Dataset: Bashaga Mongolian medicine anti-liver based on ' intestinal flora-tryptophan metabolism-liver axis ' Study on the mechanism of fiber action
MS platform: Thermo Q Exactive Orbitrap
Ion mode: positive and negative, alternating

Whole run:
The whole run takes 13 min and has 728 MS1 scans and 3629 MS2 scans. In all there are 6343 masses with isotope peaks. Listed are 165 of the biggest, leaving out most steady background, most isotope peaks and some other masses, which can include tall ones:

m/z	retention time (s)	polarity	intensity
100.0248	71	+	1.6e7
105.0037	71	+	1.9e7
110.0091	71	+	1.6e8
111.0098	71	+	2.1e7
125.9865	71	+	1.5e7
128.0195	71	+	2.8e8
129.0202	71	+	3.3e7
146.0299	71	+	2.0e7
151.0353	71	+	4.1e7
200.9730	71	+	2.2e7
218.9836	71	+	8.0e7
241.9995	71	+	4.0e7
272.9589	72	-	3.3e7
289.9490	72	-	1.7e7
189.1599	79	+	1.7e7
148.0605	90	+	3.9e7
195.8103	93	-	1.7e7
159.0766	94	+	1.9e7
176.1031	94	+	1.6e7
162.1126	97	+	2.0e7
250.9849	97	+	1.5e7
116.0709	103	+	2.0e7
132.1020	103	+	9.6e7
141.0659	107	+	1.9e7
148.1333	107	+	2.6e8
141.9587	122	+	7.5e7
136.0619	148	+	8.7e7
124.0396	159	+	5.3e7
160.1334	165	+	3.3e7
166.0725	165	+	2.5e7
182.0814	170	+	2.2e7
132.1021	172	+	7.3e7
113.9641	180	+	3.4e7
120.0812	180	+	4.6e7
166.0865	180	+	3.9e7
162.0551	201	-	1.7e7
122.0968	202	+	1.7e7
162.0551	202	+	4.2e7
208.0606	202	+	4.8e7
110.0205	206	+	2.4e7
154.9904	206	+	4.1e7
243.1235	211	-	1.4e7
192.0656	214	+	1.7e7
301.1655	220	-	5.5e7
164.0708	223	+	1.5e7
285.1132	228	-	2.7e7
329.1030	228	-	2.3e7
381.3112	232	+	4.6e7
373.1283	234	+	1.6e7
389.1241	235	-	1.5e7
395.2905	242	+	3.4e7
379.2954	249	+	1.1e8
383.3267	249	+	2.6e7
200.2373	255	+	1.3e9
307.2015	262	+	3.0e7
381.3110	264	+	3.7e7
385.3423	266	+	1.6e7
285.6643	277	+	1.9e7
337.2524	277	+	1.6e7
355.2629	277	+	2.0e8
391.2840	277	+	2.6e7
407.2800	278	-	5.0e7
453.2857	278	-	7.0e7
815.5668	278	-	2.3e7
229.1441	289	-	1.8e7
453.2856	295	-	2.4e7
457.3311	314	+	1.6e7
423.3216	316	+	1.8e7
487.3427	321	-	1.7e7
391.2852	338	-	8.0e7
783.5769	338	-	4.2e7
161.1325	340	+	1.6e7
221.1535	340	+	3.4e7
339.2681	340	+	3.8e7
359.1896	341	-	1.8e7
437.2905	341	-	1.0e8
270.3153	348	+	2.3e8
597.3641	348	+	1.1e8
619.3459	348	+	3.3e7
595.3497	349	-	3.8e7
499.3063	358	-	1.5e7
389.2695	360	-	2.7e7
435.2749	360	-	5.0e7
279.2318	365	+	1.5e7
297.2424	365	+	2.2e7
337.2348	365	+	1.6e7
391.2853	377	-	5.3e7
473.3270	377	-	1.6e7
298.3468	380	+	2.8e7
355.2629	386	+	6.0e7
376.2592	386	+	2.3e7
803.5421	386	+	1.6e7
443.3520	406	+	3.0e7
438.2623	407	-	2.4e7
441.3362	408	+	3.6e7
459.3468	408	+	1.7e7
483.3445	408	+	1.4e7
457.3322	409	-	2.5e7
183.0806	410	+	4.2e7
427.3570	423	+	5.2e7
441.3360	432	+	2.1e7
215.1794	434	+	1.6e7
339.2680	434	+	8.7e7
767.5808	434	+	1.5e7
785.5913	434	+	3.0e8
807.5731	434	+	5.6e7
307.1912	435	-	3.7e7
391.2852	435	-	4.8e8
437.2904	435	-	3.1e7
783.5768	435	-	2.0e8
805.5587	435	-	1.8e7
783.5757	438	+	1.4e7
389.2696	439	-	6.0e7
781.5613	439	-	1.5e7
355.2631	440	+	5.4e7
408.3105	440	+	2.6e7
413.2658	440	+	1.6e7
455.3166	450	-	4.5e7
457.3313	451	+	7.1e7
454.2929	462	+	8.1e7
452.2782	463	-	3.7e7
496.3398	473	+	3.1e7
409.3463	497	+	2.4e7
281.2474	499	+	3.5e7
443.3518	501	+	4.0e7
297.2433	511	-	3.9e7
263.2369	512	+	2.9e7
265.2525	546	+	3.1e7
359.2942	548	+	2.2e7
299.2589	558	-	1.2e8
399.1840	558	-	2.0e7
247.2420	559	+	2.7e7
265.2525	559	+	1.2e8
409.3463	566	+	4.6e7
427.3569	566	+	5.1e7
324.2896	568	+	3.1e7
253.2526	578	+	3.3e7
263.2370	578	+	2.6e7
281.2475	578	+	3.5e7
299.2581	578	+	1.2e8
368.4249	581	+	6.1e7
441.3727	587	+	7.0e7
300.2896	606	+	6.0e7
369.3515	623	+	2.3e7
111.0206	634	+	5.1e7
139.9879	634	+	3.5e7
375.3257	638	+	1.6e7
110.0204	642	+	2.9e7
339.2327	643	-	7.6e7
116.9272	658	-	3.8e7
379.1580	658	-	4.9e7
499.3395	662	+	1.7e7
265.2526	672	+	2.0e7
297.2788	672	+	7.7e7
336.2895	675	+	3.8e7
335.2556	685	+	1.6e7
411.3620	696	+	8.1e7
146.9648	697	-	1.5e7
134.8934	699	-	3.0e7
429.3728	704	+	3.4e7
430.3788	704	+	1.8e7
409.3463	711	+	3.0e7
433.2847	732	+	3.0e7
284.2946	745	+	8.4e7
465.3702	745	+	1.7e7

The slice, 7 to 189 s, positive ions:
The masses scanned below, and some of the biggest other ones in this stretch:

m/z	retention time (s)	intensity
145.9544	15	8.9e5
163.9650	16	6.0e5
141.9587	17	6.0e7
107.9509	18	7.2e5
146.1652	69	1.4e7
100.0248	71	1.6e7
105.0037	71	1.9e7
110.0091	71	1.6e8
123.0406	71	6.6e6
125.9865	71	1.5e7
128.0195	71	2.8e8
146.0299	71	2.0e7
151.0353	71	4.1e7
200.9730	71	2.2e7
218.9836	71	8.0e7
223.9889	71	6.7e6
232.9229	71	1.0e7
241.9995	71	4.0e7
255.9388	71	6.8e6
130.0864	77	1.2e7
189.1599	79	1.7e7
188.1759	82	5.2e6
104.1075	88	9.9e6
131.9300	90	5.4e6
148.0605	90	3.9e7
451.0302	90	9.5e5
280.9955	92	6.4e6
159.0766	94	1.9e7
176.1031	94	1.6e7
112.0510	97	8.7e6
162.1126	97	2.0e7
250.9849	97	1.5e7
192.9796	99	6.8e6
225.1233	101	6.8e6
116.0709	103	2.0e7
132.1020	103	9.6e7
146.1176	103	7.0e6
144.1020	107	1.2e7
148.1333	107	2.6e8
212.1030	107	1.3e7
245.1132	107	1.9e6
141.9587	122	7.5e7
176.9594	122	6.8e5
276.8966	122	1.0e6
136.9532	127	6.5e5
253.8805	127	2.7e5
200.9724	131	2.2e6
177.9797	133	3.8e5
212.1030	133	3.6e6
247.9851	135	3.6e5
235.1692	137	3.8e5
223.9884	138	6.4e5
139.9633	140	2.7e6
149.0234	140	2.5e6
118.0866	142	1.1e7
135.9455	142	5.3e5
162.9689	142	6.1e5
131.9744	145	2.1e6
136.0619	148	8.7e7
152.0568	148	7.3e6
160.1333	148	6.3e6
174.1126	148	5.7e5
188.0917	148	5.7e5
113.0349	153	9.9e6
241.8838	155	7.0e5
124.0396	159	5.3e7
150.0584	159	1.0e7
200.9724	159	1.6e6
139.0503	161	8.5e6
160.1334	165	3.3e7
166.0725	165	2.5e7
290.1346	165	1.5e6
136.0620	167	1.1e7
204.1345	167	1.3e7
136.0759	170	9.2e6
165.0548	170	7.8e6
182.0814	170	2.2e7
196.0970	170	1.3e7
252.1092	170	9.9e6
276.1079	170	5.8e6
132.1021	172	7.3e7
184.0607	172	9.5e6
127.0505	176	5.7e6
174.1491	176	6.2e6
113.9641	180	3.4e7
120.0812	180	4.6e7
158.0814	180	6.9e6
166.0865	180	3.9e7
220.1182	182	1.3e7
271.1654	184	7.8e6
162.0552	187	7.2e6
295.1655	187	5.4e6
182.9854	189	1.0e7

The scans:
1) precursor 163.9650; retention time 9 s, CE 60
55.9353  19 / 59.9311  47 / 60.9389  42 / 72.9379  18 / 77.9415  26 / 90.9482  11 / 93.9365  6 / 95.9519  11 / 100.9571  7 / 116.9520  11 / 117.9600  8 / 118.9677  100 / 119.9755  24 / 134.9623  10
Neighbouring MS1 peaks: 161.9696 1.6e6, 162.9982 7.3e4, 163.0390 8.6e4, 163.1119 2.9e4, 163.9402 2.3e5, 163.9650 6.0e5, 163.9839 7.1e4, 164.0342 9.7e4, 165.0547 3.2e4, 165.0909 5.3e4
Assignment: Reads as inorganic or metal-containing ion. Confidence 0.80.

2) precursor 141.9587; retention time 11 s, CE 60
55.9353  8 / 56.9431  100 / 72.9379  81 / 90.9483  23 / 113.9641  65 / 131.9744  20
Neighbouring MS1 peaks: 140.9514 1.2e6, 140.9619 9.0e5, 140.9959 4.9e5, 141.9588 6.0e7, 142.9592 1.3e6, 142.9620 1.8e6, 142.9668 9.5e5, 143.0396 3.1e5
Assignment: Reads as inorganic or metal-containing ion. Confidence 0.80.

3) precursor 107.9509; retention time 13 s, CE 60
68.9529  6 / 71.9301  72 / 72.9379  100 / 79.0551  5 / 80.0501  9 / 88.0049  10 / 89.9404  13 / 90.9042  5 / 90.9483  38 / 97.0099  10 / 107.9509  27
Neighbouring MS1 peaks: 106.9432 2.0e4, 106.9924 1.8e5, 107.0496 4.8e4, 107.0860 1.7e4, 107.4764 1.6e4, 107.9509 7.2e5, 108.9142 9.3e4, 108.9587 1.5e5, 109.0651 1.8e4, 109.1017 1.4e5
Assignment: Reads as inorganic or metal-containing ion. Confidence 0.80.

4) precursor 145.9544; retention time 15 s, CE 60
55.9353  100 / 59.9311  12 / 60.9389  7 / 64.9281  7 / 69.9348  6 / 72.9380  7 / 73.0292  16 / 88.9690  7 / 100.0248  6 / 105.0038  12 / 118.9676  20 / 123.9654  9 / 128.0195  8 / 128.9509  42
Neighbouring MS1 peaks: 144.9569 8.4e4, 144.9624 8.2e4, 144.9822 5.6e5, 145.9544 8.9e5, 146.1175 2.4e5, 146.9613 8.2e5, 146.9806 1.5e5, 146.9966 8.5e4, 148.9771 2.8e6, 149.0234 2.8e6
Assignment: Reads as inorganic or metal-containing ion. Confidence 0.80.

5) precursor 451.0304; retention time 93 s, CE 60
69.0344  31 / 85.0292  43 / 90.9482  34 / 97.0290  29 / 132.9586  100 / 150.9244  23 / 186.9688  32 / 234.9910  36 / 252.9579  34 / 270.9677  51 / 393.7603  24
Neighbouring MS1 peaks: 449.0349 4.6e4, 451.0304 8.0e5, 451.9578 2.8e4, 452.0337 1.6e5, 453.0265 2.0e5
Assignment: Reads as inorganic or metal-containing ion. Confidence 0.65.

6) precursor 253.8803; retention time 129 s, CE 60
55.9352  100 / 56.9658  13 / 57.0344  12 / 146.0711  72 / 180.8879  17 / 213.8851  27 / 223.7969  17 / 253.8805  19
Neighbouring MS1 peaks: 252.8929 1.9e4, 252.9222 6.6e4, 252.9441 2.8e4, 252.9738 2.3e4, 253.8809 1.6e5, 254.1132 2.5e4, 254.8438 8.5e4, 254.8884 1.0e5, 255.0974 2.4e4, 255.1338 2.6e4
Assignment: Reads as inorganic or metal-containing ion. Confidence 0.80.

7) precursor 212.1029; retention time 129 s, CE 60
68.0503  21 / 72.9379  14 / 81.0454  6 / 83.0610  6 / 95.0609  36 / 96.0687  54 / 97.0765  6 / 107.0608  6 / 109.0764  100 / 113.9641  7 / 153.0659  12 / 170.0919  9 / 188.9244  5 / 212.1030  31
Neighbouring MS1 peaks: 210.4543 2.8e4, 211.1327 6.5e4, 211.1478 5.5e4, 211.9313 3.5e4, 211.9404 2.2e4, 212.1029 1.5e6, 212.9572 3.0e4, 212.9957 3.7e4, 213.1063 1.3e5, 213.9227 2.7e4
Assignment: [M+H]+ of C9H13N3O3, probably N-Acetyl-3-methylhistidine, CC(=O)NC(Cc1cncn1C)C(=O)O. Confidence 0.78.
Ranked candidates for C9H13N3O3 [M+H]+: N-Acetyl-3-methylhistidine, CC(=O)NC(Cc1cncn1C)C(=O)O: 0.78; N-Acetyl-1-methyl-histidine, CC(=O)NC(Cc1cn(C)cn1)C(=O)O: 0.03; other: 0.19

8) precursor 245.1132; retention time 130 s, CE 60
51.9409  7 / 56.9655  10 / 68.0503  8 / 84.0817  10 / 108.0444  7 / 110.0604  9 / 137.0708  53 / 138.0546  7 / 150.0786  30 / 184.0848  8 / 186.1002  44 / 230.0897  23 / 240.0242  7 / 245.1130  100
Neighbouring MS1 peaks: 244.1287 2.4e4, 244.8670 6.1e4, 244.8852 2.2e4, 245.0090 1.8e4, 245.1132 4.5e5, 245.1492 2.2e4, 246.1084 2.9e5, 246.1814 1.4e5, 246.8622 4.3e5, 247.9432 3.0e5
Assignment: [M+H]+ of C10H16N2O5, probably palythine, COC1C(=N)CC(O)(CO)CC1=NCC(=O)O. Confidence 0.89.
Ranked candidates for C10H16N2O5 [M+H]+: palythine, COC1C(=N)CC(O)(CO)CC1=NCC(=O)O: 0.89; other: 0.11

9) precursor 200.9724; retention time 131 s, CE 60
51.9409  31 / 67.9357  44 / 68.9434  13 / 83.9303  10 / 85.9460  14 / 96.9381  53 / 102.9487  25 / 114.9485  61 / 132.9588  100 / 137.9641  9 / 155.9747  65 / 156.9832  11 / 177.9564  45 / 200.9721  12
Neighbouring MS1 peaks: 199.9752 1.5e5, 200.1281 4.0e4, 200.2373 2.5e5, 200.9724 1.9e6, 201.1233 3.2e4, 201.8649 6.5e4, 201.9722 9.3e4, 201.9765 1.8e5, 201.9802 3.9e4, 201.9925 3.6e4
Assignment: Reads as inorganic or metal-containing ion. Confidence 0.80.

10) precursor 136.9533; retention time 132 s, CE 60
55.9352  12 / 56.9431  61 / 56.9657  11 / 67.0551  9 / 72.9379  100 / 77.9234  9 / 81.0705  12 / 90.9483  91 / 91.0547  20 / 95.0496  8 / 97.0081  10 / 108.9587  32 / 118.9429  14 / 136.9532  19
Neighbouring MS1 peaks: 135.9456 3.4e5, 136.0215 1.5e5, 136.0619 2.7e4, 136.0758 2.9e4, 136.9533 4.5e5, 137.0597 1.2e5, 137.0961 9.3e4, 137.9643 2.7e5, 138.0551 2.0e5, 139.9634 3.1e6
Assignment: Reads as inorganic or metal-containing ion. Confidence 0.80.

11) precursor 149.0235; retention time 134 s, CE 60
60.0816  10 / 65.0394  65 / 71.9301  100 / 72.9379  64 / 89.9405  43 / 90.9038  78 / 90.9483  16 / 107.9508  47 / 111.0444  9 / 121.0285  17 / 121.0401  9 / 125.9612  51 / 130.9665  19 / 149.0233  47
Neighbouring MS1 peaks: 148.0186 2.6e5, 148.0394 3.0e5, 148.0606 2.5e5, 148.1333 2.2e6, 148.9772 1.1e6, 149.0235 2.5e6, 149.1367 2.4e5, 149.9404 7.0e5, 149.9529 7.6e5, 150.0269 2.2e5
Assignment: Mass differences fit CO to 121.0285. Ion formula C8H5O3+; adduct and structure open. Possibly formed in the source. Some main peaks are unassigned, so the spectrum may be mixed.

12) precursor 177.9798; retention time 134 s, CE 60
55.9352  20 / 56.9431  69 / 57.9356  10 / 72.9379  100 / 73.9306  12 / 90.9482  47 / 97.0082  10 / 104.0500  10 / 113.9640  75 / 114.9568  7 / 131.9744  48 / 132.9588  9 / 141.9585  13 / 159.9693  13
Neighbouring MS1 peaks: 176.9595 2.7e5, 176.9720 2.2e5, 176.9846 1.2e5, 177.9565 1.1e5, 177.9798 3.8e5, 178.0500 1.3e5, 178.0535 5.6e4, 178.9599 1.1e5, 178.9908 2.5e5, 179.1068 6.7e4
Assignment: Reads as inorganic or metal-containing ion. Confidence 0.80.

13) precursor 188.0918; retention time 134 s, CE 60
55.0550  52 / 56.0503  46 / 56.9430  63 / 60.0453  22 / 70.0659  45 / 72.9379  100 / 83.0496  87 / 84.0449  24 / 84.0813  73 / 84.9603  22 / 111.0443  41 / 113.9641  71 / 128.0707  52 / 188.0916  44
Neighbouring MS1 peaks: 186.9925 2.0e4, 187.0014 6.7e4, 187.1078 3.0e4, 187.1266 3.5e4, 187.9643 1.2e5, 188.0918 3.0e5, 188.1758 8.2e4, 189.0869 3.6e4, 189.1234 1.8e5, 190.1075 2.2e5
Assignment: Mass differences fit C2H4O2 to 128.0707, C5H8O4 to 56.0503. Likely formula C8H13NO4 ([M+H]+, ion C8H14NO4+). This scan alone may not settle the call. Confidence 0.79.

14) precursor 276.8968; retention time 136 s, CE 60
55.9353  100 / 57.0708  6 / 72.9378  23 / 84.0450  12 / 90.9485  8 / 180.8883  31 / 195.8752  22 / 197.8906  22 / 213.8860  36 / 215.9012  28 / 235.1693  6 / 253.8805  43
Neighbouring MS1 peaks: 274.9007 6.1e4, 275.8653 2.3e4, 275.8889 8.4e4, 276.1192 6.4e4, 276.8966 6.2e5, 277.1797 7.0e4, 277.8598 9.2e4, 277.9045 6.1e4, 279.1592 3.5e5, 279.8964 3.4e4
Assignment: Reads as inorganic or metal-containing ion. Confidence 0.80.

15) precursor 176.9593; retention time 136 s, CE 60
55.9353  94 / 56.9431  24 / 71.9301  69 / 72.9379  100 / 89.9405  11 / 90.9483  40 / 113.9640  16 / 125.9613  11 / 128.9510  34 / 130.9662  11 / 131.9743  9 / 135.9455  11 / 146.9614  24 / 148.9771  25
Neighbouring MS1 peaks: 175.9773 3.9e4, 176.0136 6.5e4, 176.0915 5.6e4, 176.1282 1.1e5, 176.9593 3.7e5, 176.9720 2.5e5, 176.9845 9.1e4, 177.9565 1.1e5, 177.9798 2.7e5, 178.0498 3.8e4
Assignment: Reads as inorganic or metal-containing ion. Confidence 0.80. The spectrum may be mixed.

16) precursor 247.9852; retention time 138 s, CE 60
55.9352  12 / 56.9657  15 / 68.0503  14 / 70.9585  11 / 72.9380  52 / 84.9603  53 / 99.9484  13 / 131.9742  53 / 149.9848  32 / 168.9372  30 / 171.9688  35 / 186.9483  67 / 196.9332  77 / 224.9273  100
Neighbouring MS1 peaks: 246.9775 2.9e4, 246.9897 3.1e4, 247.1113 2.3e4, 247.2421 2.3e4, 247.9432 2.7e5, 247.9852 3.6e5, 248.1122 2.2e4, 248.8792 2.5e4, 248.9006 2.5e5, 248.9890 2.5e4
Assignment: Reads as inorganic or metal-containing ion. Confidence 0.80.

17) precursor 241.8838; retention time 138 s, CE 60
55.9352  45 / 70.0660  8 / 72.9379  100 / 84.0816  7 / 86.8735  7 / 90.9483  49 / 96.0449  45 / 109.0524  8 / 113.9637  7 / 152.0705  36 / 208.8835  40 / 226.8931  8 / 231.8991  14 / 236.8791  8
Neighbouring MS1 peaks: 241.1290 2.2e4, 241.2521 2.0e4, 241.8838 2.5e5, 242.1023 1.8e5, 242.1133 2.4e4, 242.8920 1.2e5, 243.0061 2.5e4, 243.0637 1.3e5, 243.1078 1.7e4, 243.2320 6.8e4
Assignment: Reads as inorganic or metal-containing ion. Confidence 0.80.

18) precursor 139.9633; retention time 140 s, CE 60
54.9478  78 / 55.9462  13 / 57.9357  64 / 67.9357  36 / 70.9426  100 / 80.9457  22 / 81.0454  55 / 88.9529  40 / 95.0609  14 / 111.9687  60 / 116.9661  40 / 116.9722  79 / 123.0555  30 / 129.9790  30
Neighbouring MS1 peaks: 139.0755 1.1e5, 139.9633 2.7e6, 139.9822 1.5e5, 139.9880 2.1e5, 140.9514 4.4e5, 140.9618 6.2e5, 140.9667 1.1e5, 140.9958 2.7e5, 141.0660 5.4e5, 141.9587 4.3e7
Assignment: Reads as inorganic or metal-containing ion. Confidence 0.80.

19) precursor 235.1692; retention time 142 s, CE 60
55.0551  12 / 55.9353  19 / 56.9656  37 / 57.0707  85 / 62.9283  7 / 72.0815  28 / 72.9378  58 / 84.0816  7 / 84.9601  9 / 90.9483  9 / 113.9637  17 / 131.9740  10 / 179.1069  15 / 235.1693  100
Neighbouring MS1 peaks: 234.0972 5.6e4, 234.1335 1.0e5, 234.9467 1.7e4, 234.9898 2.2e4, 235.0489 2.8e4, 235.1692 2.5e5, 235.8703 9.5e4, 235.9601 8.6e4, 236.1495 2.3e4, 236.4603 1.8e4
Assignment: Mass differences fit C4H8 to 179.1069. Likely formula C15H22O2 ([M+H]+, ion C15H23O2+).

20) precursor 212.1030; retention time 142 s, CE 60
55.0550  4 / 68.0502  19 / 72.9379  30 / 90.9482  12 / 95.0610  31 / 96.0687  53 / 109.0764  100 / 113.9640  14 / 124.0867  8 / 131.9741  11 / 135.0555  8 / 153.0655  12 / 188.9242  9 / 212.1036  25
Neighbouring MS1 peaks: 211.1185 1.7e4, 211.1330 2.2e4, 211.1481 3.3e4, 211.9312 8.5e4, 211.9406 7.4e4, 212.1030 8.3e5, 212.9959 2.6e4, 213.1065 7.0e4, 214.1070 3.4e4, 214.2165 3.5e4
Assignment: [M+H]+ of C9H13N3O3, probably N-Acetyl-3-methylhistidine, CC(=O)NC(Cc1cncn1C)C(=O)O. Confidence 0.76.
Ranked candidates for C9H13N3O3 [M+H]+: N-Acetyl-3-methylhistidine, CC(=O)NC(Cc1cncn1C)C(=O)O: 0.76; N-Acetyl-1-methyl-histidine, CC(=O)NC(Cc1cn(C)cn1)C(=O)O: 0.03; other: 0.21

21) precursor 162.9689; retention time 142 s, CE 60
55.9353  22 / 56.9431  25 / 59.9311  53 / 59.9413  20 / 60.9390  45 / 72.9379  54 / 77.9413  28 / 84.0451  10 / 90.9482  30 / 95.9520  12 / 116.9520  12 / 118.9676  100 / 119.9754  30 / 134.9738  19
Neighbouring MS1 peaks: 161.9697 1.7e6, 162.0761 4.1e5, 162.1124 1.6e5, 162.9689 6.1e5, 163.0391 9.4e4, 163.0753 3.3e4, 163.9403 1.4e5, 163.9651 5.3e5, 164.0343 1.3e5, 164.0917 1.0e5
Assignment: Reads as inorganic or metal-containing ion. Confidence 0.80.

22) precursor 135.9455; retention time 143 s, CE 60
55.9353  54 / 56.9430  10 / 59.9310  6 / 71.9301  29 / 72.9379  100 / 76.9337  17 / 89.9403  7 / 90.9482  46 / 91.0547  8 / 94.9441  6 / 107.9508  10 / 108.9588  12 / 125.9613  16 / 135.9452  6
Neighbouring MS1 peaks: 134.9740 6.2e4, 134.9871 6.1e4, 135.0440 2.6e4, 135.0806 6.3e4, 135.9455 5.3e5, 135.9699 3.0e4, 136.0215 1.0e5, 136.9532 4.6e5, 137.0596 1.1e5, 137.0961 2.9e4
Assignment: Reads as inorganic or metal-containing ion. Confidence 0.80.

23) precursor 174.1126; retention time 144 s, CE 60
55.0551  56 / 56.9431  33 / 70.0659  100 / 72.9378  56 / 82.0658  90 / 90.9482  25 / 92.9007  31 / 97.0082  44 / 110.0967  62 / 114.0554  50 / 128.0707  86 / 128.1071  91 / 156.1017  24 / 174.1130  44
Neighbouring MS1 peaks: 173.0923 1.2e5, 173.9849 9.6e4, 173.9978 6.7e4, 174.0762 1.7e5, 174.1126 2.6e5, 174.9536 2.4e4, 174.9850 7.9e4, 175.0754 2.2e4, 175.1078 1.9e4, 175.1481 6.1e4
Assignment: Mass differences fit CH2O2 to 128.1071, C2H6O to 128.0707, CH2O2 + H2O to 110.0967. Likely formula C8H15NO3 ([M+H]+, ion C8H16NO3+). Confidence 0.90. The spectrum may be mixed.

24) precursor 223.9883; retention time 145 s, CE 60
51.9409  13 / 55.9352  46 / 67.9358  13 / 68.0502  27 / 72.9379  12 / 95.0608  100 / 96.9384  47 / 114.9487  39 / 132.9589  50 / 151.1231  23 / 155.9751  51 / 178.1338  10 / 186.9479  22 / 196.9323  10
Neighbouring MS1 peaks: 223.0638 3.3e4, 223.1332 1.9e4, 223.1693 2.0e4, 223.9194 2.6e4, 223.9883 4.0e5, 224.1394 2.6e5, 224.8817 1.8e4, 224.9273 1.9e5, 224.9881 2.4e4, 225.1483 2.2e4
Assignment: Reads as inorganic or metal-containing ion. Confidence 0.80.

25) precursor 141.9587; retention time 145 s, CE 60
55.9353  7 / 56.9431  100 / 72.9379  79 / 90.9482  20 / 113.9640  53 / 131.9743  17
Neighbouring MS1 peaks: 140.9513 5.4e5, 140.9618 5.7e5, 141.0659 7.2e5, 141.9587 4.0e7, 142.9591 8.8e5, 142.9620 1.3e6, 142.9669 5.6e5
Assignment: Reads as inorganic or metal-containing ion. Confidence 0.80.

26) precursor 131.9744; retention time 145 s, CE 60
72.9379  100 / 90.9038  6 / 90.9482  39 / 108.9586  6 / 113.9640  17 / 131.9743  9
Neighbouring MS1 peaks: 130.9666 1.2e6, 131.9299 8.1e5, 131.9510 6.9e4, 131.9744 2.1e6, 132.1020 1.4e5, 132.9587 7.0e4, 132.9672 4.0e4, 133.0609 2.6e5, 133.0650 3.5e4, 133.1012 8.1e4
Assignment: Reads as inorganic or metal-containing ion. Confidence 0.80.

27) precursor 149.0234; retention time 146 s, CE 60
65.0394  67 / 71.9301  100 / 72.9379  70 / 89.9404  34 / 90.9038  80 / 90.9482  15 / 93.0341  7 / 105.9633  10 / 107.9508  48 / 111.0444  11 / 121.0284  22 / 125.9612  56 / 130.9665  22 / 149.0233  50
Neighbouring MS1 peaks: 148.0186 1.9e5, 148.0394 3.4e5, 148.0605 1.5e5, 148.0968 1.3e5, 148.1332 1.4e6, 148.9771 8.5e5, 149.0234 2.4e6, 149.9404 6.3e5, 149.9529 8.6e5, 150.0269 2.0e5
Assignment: Reads as inorganic or metal-containing ion. Confidence 0.80.

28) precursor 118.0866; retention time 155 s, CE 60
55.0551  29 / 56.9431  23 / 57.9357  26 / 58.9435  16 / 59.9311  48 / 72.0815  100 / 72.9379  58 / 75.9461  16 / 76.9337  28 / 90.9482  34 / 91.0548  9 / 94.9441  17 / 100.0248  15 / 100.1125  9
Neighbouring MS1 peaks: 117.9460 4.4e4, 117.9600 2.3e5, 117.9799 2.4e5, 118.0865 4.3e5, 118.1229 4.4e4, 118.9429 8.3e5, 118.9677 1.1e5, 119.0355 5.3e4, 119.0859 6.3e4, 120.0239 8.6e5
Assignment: Mass differences fit CH2O2 to 72.0815. Ion formula C5H12NO2+; adduct and structure open. Some main peaks are unassigned, so the spectrum may be mixed. The spectrum may be mixed.

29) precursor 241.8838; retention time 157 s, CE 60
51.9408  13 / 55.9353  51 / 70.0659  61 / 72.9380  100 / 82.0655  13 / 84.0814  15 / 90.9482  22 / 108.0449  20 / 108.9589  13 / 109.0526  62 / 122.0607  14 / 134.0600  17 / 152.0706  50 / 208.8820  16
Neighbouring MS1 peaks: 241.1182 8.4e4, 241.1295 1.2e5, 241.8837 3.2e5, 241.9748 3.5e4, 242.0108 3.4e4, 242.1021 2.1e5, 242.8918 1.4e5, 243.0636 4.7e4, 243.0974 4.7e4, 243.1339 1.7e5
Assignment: Reads as inorganic or metal-containing ion. This scan alone may not settle the call. Confidence 0.78. The spectrum may be mixed.

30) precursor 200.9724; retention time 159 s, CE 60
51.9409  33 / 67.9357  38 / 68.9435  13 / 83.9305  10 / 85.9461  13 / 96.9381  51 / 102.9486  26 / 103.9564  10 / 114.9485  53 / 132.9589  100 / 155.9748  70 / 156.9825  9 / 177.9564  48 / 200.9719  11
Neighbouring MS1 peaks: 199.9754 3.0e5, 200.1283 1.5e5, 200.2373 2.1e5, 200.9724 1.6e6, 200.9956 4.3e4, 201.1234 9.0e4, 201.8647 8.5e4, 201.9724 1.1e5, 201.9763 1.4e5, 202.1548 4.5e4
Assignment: Reads as inorganic or metal-containing ion. Confidence 0.80.

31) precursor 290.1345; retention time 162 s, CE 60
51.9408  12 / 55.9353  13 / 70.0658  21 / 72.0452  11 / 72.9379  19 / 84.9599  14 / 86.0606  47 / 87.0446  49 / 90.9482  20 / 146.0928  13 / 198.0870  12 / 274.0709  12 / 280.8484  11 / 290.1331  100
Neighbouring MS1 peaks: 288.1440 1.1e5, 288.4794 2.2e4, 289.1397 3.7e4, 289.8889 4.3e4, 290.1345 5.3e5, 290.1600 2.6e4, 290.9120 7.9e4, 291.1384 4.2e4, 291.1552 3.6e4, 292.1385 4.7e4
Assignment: By mass alone: 146.0928 C5H12N3O2+, 87.0446 C4H7O2+, 86.0606 C4H8NO+, 72.0452 C3H6NO+, 70.0658 C4H8N+. Possible markers: 70.0658 (proline immonium). Formula candidates: C11H20N3O6+ 0.41.

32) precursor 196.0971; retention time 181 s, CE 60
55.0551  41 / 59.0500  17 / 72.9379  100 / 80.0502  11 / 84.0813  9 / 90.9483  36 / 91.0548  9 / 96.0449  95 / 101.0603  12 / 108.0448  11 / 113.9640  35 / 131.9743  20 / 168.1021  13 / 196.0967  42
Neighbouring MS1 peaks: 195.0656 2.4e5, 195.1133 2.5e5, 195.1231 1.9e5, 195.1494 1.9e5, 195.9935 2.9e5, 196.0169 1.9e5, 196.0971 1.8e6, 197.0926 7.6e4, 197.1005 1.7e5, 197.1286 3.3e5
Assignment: Mass differences fit CO to 168.1021. Ion formula probably C10H14NO3+. Confidence 0.84.

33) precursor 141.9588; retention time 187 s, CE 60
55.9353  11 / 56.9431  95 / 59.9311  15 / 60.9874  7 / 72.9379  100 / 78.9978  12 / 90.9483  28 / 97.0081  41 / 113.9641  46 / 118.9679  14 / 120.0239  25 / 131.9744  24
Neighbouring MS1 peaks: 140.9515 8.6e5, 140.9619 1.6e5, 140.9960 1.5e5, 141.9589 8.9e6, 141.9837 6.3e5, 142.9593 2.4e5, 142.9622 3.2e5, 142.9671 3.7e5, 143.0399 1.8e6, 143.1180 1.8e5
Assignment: Reads as inorganic or metal-containing ion. Confidence 0.80.

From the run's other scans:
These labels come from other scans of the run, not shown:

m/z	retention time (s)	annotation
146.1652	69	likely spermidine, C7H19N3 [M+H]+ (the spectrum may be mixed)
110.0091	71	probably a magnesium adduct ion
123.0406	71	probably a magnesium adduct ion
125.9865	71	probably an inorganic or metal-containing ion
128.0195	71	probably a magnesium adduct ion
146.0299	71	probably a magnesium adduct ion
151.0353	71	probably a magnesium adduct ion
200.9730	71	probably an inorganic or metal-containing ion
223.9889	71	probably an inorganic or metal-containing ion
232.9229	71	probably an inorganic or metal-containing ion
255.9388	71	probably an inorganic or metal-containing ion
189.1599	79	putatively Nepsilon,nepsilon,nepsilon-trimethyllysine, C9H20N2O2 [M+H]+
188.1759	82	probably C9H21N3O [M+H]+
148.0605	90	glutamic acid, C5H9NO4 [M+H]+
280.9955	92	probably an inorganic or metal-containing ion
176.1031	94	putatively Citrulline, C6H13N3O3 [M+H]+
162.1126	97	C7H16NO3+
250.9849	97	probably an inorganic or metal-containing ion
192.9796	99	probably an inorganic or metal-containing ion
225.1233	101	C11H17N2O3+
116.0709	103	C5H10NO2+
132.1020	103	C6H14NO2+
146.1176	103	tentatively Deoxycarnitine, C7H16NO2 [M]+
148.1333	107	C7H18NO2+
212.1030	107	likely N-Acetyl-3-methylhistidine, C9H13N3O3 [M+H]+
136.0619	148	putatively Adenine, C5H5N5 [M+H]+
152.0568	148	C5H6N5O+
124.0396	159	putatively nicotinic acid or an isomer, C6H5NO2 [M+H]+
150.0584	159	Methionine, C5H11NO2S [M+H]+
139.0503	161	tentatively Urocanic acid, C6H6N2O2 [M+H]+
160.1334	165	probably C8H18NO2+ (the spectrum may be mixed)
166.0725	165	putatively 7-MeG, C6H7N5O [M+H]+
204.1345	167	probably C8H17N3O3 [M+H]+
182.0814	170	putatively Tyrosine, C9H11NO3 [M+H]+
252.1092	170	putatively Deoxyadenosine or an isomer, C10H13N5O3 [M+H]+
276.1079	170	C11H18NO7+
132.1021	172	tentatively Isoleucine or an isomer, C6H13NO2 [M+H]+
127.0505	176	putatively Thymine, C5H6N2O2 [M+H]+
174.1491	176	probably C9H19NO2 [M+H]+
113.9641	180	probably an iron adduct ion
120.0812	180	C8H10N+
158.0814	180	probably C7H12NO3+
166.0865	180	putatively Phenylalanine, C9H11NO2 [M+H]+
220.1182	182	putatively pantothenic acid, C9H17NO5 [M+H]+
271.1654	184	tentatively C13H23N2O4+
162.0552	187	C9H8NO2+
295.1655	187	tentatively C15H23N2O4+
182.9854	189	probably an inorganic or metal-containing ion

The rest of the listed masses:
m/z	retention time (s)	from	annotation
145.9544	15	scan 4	probably an inorganic or metal-containing ion
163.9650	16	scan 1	probably an inorganic or metal-containing ion
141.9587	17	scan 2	probably an inorganic or metal-containing ion
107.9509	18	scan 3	probably an inorganic or metal-containing ion
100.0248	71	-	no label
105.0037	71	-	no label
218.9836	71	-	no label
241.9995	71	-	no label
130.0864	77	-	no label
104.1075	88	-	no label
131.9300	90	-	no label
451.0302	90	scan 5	probably an inorganic or metal-containing ion
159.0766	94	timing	probably [M+H-NH3]+ of the molecule that gives 176.1031 (putatively Citrulline)
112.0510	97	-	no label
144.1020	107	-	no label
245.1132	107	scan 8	likely palythine, C10H16N2O5 [M+H]+
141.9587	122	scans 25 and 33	probably an inorganic or metal-containing ion
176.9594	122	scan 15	probably an inorganic or metal-containing ion
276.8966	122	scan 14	probably an inorganic or metal-containing ion
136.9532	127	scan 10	probably an inorganic or metal-containing ion
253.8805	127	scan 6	probably an inorganic or metal-containing ion
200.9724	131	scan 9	probably an inorganic or metal-containing ion
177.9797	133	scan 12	probably an inorganic or metal-containing ion
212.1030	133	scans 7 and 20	likely N-Acetyl-3-methylhistidine, C9H13N3O3 [M+H]+
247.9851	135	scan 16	probably an inorganic or metal-containing ion
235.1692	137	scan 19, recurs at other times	probably C15H22O2 [M+H]+ (perhaps background, or a peak's tail)
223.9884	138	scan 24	probably an inorganic or metal-containing ion
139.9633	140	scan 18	probably an inorganic or metal-containing ion
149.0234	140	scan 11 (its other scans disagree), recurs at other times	probably C8H5O3+ (the spectrum may be mixed) (perhaps background, or a peak's tail)
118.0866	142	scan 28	probably C5H12NO2+ (the spectrum may be mixed)
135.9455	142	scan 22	probably an inorganic or metal-containing ion
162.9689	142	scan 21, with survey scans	probably an isotope peak of 160.9726
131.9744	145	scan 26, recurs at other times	probably an inorganic or metal-containing ion (perhaps background, or a peak's tail)
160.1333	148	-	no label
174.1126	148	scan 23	probably C8H15NO3 [M+H]+ (the spectrum may be mixed)
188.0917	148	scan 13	probably C8H13NO4 [M+H]+
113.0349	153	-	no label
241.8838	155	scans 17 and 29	probably an inorganic or metal-containing ion
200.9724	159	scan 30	probably an inorganic or metal-containing ion
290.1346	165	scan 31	no label
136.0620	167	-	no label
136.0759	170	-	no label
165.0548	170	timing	probably [M+H-NH3]+ of the molecule that gives 182.0814 (putatively Tyrosine)
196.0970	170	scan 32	tentatively C10H14NO3+
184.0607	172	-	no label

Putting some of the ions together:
- At 94 s, 2 masses probably come from one molecule, putatively Citrulline (C6H13N3O3): 176.1031 [M+H]+ and 159.0766 [M+H-NH3]+.
- At 170 s, 2 masses probably come from one molecule, putatively Tyrosine (C9H11NO3): 182.0814 [M+H]+ and 165.0548 [M+H-NH3]+.